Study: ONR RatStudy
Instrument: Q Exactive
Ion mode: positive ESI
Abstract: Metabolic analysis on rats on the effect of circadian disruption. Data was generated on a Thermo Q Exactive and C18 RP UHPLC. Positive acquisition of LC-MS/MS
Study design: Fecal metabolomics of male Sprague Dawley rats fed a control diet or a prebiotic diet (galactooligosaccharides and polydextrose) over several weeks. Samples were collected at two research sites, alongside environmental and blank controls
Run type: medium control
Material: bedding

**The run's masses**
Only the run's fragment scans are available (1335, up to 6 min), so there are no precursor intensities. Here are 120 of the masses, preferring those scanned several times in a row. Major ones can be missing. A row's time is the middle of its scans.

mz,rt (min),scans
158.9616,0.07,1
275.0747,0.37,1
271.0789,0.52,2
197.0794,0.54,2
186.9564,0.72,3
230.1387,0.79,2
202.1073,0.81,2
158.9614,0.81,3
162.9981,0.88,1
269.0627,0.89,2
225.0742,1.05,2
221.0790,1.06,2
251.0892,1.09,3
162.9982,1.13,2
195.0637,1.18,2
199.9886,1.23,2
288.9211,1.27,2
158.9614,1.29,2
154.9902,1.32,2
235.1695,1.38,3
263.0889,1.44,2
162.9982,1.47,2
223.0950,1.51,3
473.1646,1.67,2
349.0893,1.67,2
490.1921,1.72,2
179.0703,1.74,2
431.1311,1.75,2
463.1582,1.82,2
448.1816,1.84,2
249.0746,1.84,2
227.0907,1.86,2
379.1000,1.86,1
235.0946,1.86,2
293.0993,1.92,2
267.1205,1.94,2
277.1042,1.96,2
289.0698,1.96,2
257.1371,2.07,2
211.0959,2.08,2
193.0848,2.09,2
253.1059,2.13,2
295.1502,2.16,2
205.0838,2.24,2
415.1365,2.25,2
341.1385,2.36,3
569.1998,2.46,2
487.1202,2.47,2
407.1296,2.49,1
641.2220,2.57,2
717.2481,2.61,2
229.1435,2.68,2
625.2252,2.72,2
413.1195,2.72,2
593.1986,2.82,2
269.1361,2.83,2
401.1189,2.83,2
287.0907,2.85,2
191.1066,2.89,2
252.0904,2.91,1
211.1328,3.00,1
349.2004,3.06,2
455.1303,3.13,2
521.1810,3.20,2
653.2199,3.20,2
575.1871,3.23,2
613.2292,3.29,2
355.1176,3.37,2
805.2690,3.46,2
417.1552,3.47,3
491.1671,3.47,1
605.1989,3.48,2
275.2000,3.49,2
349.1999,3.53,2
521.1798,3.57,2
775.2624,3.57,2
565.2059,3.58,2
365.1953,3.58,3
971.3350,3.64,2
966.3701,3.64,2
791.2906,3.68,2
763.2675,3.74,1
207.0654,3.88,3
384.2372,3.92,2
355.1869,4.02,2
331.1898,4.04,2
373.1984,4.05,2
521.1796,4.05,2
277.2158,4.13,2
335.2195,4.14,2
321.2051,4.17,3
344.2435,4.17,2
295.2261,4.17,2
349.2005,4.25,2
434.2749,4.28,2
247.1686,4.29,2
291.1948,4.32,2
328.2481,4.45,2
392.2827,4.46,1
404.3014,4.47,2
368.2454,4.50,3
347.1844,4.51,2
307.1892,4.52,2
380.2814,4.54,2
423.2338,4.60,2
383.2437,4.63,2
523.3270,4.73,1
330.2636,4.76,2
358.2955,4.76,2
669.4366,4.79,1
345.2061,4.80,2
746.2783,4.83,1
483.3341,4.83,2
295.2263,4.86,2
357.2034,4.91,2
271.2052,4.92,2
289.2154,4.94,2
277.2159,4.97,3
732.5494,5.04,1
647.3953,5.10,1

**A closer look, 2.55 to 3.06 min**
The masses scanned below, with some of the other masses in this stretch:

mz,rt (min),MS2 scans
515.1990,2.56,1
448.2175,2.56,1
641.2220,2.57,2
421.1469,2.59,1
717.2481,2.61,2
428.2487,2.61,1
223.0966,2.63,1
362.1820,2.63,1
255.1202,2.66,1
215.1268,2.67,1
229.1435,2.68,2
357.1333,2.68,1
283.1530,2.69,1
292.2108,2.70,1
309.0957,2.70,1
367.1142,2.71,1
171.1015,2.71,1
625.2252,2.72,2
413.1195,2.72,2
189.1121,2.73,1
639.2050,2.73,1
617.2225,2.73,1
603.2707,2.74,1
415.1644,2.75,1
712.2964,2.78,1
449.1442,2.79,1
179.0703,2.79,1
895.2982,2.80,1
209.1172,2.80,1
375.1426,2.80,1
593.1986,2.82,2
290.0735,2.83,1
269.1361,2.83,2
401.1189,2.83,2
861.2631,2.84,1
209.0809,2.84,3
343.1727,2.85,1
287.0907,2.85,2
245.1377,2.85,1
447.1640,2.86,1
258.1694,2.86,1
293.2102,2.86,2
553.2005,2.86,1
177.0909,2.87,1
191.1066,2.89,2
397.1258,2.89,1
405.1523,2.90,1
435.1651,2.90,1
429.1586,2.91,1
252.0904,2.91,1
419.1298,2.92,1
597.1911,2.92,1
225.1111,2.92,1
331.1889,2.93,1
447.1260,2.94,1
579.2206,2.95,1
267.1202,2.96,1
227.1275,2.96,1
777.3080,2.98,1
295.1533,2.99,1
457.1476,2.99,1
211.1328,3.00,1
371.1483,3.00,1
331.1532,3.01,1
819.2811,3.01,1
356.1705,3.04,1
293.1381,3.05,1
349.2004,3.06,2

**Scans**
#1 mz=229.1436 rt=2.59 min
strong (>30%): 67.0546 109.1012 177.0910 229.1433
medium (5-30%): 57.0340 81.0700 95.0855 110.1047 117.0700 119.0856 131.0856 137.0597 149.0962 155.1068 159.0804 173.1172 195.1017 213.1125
Ion C12H21O4+, likely [M+H]+ of C12H20O4; structure open.
Fragment ions:
57.0340 = C3H5O+
67.0546 = C5H7+
81.0700 = C6H9+
95.0855 = C7H11+
109.1012 = C8H13+
117.0700 = C9H9+
119.0856 = C9H11+
131.0856 = C10H11+
149.0962 = C10H13O+
155.1068 = C9H15O2+
159.0804 = C11H11O+
173.1172 = C9H17O3+
177.0910 = C11H13O2+
195.1017 = C11H15O3+
213.1125 = C11H17O4+
229.1433 = C12H21O4+ precursor

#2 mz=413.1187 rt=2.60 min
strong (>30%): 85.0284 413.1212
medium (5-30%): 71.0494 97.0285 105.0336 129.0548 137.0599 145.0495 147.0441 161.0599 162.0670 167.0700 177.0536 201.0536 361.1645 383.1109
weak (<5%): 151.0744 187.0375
Formula candidates: C17H21N2O10+ 0.69. The first would be C17H20N2O10 as [M+H]+. If C17H21N2O10+: assigned product ions: 383.1109 C16H19N2O9+, 201.0536 C12H9O3+, 167.0700 C9H11O3+, 161.0599 C10H9O2+, 151.0744 C9H11O2+, 147.0441 C9H7O2+, 145.0495 C6H9O4+, 137.0599 C8H9O2+, 129.0548 C6H9O3+, 105.0336 C7H5O+, 97.0285 C5H5O2+, 85.0284 C4H5O2+, 71.0494 C4H7O+.

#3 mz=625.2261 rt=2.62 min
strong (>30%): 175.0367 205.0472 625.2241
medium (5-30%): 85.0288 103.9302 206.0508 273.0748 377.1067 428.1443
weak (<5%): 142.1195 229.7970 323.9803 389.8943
Ion C31H38NaO12+, likely [M+Na]+ of C31H38O12; structure open.
Fragment ions:
85.0288 = C4H5O2+
175.0367 = C8H8NaO3+
205.0472 = C9H10NaO4+
625.2241 = C31H38NaO12+ precursor

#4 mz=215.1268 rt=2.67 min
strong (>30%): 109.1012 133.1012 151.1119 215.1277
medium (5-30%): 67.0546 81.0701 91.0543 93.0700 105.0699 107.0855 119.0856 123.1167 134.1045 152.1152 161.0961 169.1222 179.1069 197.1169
A weak lead: FA 11:2;O2, C11H18O4, [M+H]+.
Fragment ions:
67.0546 = C5H7+
81.0701 = C6H9+
91.0543 = C7H7+
93.0700 = C7H9+
105.0699 = C8H9+
107.0855 = C8H11+
109.1012 = C8H13+
119.0856 = C9H11+
123.1167 = C9H15+
133.1012 = C10H13+
151.1119 = C10H15O+
161.0961 = C11H13O+
169.1222 = C10H17O2+
179.1069 = C11H15O2+
197.1169 = C11H17O3+
215.1277 = C11H19O4+ precursor

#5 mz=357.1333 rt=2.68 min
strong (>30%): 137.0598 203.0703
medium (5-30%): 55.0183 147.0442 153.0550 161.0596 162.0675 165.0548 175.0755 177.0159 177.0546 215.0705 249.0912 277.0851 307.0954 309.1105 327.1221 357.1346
The ion is C20H21O6+.
Fragment ions:
55.0183 = C3H3O+
137.0598 = C8H9O2+
147.0442 = C9H7O2+
153.0550 = C8H9O3+
161.0596 = C10H9O2+
162.0675 = C10H10O2+•
165.0548 = C9H9O3+
175.0755 = C11H11O2+
177.0546 = C10H9O3+
203.0703 = C12H11O3+
215.0705 = C13H11O3+
249.0912 = C17H13O2+
277.0851 = C18H13O3+
307.0954 = C19H15O4+
309.1105 = C19H17O4+
327.1221 = C19H19O5+
357.1346 = C20H21O6+ precursor
Ranked candidates:
Balanophonin, COc1cc(C2Oc3c(OC)cc(C=CC=O)cc3C2CO)ccc1O as [M+H]+: 17%
Erythro-Guaiacylglycerol-beta-coniferyl aldehyde ether, COc1cc(C(O)C(CO)Oc2ccc(C=CC=O)cc2OC)ccc1O as [M+H-H2O]+: 4%
Pluviatilol, COc1cc(C2OCC3C(c4ccc5c(c4)OCO5)OCC23)ccc1O as [M+H]+: 3%
something else: 76%

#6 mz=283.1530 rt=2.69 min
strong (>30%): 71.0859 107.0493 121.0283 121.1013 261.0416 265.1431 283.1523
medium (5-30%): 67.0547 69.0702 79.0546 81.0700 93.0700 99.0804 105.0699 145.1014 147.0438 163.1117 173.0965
Tentative composition C15H23O5+.
Fragment ions:
67.0547 = C5H7+
69.0702 = C5H9+
71.0859 = C5H11+
79.0546 = C6H7+
81.0700 = C6H9+
93.0700 = C7H9+
99.0804 = C6H11O+
105.0699 = C8H9+
107.0493 = C7H7O+
121.0283 = C7H5O2+
121.1013 = C9H13+
145.1014 = C11H13+
147.0438 = C9H7O2+
163.1117 = C11H15O+
173.0965 = C12H13O+
265.1431 = C15H21O4+
283.1523 = C15H23O5+ precursor

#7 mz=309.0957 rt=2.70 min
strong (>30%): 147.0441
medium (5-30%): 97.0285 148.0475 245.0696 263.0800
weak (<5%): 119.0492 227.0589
The ion is C15H17O7+.
Fragment ions:
97.0285 = C5H5O2+
119.0492 = C8H7O+
147.0441 = C9H7O2+

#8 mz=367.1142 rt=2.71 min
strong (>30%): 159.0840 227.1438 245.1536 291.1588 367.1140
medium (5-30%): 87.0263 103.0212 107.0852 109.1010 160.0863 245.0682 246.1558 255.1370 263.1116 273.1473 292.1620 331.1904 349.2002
Fragments with one fitting formula: 109.1010 C8H13+, 107.0852 C8H11+.

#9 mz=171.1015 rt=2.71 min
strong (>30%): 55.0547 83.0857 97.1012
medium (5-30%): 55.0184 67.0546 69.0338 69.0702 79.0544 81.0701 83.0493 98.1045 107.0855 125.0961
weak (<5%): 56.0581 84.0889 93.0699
The ion is C9H15O3+. Likely class: Lactones.
Fragment ions:
55.0184 = C3H3O+
55.0547 = C4H7+
67.0546 = C5H7+
69.0338 = C4H5O+
69.0702 = C5H9+
79.0544 = C6H7+
81.0701 = C6H9+
83.0493 = C5H7O+
83.0857 = C6H11+
93.0699 = C7H9+
97.1012 = C7H13+
107.0855 = C8H11+
125.0961 = C8H13O+

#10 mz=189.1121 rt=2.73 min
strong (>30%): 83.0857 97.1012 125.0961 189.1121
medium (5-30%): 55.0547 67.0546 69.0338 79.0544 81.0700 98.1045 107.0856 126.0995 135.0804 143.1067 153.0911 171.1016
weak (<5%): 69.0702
Level 2: Azelaic acid | C9H16O4 | [M+H]+ | O=C(O)CCCCCCCC(=O)O A positional isomer or stereoisomer could give the same spectrum. (Lipids and lipid-like molecules > Fatty Acyls).
Fragment ions:
55.0547 = C4H7+
67.0546 = C5H7+
69.0338 = C4H5O+
69.0702 = C5H9+
79.0544 = C6H7+
81.0700 = C6H9+
83.0857 = C6H11+
97.1012 = C7H13+
107.0856 = C8H11+
125.0961 = C8H13O+
135.0804 = C9H11O+
143.1067 = C8H15O2+
153.0911 = C9H13O2+
171.1016 = C9H15O3+
189.1121 = C9H17O4+ precursor

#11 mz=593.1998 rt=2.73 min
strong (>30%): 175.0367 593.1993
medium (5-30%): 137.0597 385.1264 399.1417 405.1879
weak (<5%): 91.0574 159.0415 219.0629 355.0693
Ion C30H34NaO11+, likely [M+Na]+ of C30H34O11; structure open.
Fragment ions:
137.0597 = C8H9O2+
159.0415 = C8H8NaO2+
175.0367 = C8H8NaO3+
219.0629 = C10H12NaO4+
593.1993 = C30H34NaO11+ precursor

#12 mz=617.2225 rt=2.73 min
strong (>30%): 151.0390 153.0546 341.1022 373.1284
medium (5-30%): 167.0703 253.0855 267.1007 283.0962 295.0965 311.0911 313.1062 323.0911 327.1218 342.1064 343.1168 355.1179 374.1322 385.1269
Ion C31H37O13+, likely [M+H]+ of C31H36O13; structure open.
Fragment ions:
151.0390 = C8H7O3+
153.0546 = C8H9O3+
167.0703 = C9H11O3+
253.0855 = C16H13O3+
267.1007 = C17H15O3+
283.0962 = C17H15O4+
295.0965 = C18H15O4+
311.0911 = C18H15O5+
313.1062 = C18H17O5+
323.0911 = C19H15O5+
327.1218 = C19H19O5+
341.1022 = C19H17O6+
343.1168 = C19H19O6+
355.1179 = C20H19O6+
373.1284 = C20H21O7+
385.1269 = C21H21O7+

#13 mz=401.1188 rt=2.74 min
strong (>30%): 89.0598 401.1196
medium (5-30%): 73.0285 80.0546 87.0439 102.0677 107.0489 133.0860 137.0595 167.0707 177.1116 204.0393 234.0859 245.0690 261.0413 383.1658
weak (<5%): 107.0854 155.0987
Fragments with one fitting formula: 107.0854 C8H11+, 89.0598 C4H9O2+, 87.0439 C4H7O2+, 73.0285 C3H5O2+.

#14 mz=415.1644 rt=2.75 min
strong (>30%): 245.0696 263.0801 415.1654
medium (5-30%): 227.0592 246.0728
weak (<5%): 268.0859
Formula candidates: C17H27N4O6S+ 0.11.

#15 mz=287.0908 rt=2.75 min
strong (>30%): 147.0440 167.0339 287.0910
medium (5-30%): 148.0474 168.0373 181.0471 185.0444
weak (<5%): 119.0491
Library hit: Sakuranetin; C16H14O5; [M+H]+; COc1cc(O)c2c(c1)OC(c1ccc(O)cc1)CC2=O. Class: Phenylpropanoids and polyketides / Flavonoids.
Fragment ions:
119.0491 = C8H7O+
147.0440 = C9H7O2+
167.0339 = C8H7O4+
287.0910 = C16H15O5+ precursor

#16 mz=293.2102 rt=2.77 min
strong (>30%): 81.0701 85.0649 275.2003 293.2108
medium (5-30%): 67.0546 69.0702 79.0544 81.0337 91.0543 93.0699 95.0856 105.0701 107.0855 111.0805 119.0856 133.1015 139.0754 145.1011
The ion is C18H29O3+. Likely class: Fatty Acyls.
Fragment ions:
67.0546 = C5H7+
69.0702 = C5H9+
79.0544 = C6H7+
81.0337 = C5H5O+
81.0701 = C6H9+
85.0649 = C5H9O+
91.0543 = C7H7+
93.0699 = C7H9+
95.0856 = C7H11+
105.0701 = C8H9+
107.0855 = C8H11+
111.0805 = C7H11O+
119.0856 = C9H11+
133.1015 = C10H13+
139.0754 = C8H11O2+
145.1011 = C11H13+
275.2003 = C18H27O2+
293.2108 = C18H29O3+ precursor

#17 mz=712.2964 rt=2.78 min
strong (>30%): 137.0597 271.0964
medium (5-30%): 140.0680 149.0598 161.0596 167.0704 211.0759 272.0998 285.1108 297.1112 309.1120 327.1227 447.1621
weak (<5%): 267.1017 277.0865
Ion C37H46NO13+, likely [M+NH4]+ of C37H42O13; structure open.
Fragment ions:
137.0597 = C8H9O2+
149.0598 = C9H9O2+
161.0596 = C10H9O2+
167.0704 = C9H11O3+
211.0759 = C14H11O2+
267.1017 = C17H15O3+
271.0964 = C16H15O4+
277.0865 = C18H13O3+
285.1108 = C17H17O4+
297.1112 = C18H17O4+
309.1120 = C19H17O4+
327.1227 = C19H19O5+

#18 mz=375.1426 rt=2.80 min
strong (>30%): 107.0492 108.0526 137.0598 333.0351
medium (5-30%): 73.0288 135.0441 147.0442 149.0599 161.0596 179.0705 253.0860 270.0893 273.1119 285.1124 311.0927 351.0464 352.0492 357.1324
Losses from the precursor: H2O to 357.1324. Fragments with one fitting formula: 73.0288 C3H5O2+.

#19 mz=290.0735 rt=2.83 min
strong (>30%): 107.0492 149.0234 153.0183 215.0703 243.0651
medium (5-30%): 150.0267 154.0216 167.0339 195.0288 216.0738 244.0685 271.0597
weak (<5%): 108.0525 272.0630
Likely calcium adduct ion: CaC10H20NO4S+.

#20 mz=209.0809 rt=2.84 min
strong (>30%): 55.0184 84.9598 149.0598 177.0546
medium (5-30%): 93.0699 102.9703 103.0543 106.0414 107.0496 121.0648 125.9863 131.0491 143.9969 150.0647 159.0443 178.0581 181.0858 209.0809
The ion is C11H13O4+.
Fragment ions:
55.0184 = C3H3O+
93.0699 = C7H9+
103.0543 = C8H7+
107.0496 = C7H7O+
121.0648 = C8H9O+
131.0491 = C9H7O+
149.0598 = C9H9O2+
159.0443 = C10H7O2+
177.0546 = C10H9O3+
181.0858 = C10H13O3+
209.0809 = C11H13O4+ precursor

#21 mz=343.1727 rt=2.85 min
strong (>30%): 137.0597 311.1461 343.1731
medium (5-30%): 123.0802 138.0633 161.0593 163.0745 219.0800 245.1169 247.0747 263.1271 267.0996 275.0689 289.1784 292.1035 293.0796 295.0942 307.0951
Losses from the precursor: CH4O to 311.1461.

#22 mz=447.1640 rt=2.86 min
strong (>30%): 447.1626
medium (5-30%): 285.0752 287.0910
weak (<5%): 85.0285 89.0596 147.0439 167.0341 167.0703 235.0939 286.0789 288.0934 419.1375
Formula candidates: C22H24N4NaO5+ 0.17. Fragments with one fitting formula: 85.0285 C4H5O2+.

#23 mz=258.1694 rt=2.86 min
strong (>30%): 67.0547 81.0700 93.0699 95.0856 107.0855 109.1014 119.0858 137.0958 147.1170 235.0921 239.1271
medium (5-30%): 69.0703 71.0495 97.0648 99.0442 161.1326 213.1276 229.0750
Ion C13H24NO4+, likely [M+NH4]+ of C13H20O4; structure open.
Fragment ions:
67.0547 = C5H7+
69.0703 = C5H9+
71.0495 = C4H7O+
81.0700 = C6H9+
93.0699 = C7H9+
95.0856 = C7H11+
97.0648 = C6H9O+
99.0442 = C5H7O2+
107.0855 = C8H11+
109.1014 = C8H13+
119.0858 = C9H11+
137.0958 = C9H13O+
147.1170 = C11H15+
161.1326 = C12H17+

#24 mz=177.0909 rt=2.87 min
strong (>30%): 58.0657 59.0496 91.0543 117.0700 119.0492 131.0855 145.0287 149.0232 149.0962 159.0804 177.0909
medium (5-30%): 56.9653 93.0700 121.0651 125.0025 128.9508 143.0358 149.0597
The ion is C11H13O2+.
Fragment ions:
59.0496 = C3H7O+
91.0543 = C7H7+
93.0700 = C7H9+
117.0700 = C9H9+
119.0492 = C8H7O+
121.0651 = C8H9O+
131.0855 = C10H11+
149.0597 = C9H9O2+
149.0962 = C10H13O+
159.0804 = C11H11O+
177.0909 = C11H13O2+ precursor

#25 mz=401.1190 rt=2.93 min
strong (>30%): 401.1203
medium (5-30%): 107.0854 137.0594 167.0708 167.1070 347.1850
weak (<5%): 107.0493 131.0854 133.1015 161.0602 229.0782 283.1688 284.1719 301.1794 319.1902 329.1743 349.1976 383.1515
Fragments with one fitting formula: 133.1015 C10H13+, 131.0854 C10H11+, 107.0854 C8H11+, 107.0493 C7H7O+.

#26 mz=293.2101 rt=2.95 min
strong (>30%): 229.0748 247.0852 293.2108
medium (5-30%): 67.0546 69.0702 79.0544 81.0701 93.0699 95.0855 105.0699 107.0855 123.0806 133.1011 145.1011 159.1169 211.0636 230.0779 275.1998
The ion is C18H29O3+. Much of the strong signal is not assigned to this ion.

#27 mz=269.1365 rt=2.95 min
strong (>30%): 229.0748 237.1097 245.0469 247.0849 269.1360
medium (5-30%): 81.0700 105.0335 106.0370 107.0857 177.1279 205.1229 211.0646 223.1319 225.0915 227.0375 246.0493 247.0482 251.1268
Losses from the precursor: CH4O to 237.1097. Fragments with one fitting formula: 107.0857 C8H11+, 81.0700 C6H9+.

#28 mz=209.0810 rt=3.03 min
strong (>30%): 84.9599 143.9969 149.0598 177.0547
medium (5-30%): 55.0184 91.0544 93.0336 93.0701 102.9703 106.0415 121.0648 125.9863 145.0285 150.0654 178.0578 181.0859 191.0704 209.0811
The ion is C11H13O4+. A better scan would help confirm this. Much of the strong signal is not assigned to this ion.

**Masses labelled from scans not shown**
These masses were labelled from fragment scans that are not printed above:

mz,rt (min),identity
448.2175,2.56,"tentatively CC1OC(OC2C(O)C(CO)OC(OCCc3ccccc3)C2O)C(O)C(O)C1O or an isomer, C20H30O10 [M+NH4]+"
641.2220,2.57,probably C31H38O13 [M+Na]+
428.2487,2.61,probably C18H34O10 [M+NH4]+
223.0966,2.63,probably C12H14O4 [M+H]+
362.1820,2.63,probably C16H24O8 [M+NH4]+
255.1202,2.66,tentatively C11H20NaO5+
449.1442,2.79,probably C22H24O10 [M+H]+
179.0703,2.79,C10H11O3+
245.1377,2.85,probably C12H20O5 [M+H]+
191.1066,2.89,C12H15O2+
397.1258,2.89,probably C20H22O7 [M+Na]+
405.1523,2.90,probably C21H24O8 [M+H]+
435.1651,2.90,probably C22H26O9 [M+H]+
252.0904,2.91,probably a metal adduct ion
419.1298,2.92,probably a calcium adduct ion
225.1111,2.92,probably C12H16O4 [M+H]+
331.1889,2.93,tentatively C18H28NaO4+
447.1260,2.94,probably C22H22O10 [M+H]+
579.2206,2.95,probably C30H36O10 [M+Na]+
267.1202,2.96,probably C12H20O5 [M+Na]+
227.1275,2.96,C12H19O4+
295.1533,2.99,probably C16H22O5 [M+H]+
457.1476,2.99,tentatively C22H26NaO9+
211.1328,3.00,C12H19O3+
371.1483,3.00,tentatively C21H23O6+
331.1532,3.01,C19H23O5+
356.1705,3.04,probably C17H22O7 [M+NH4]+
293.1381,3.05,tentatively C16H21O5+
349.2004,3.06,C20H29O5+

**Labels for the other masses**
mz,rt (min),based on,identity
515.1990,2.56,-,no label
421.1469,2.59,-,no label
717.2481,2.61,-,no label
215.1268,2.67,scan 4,"tentatively FA 11:2;O2, C11H18O4 [M+H]+"
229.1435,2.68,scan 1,probably C12H20O4 [M+H]+
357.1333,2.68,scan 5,C20H21O6+
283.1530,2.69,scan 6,tentatively C15H23O5+
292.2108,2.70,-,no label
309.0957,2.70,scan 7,C15H17O7+
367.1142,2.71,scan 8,no label
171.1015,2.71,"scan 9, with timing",probably [M+H-H2O]+ of the molecule that gives 189.1121 (putatively Azelaic acid)
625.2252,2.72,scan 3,probably C31H38O12 [M+Na]+
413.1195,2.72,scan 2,no label
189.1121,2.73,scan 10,"putatively Azelaic acid, C9H16O4 [M+H]+"
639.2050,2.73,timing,probably [M+Na]+ of the molecule that gives 617.2225 (C31H36O13)
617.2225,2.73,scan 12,probably C31H36O13 [M+H]+
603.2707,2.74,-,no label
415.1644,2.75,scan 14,no label
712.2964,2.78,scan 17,probably C37H42O13 [M+NH4]+
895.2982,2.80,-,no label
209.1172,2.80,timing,probably [M+H-2H2O]+ of the molecule that gives 245.1377 (C12H20O5)
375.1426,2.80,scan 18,no label
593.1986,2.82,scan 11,probably C30H34O11 [M+Na]+
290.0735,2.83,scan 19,probably a calcium adduct ion
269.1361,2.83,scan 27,no label
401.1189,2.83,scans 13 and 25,no label
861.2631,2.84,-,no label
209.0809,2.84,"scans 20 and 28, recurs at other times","C11H13O4+ (perhaps background, or a peak's tail)"
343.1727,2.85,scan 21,no label
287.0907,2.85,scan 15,"putatively Sakuranetin, C16H14O5 [M+H]+"
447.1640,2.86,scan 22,no label
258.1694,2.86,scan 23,probably C13H20O4 [M+NH4]+
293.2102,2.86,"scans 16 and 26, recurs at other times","C18H29O3+ (perhaps background, or a peak's tail)"
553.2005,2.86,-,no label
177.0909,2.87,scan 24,C11H13O2+
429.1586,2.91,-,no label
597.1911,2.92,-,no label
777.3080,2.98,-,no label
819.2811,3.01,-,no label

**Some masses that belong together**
- At 2.73 min, 2 masses probably come from one molecule, putatively Azelaic acid (C9H16O4): 189.1121 [M+H]+ and 171.1015 [M+H-H2O]+.
- At 2.73 min, 2 masses probably come from one molecule, C31H36O13: 617.2225 [M+H]+ and 639.2050 [M+Na]+.
- At 2.85 min, 2 masses probably come from one molecule, C12H20O5: 245.1377 [M+H]+ and 209.1172 [M+H-2H2O]+.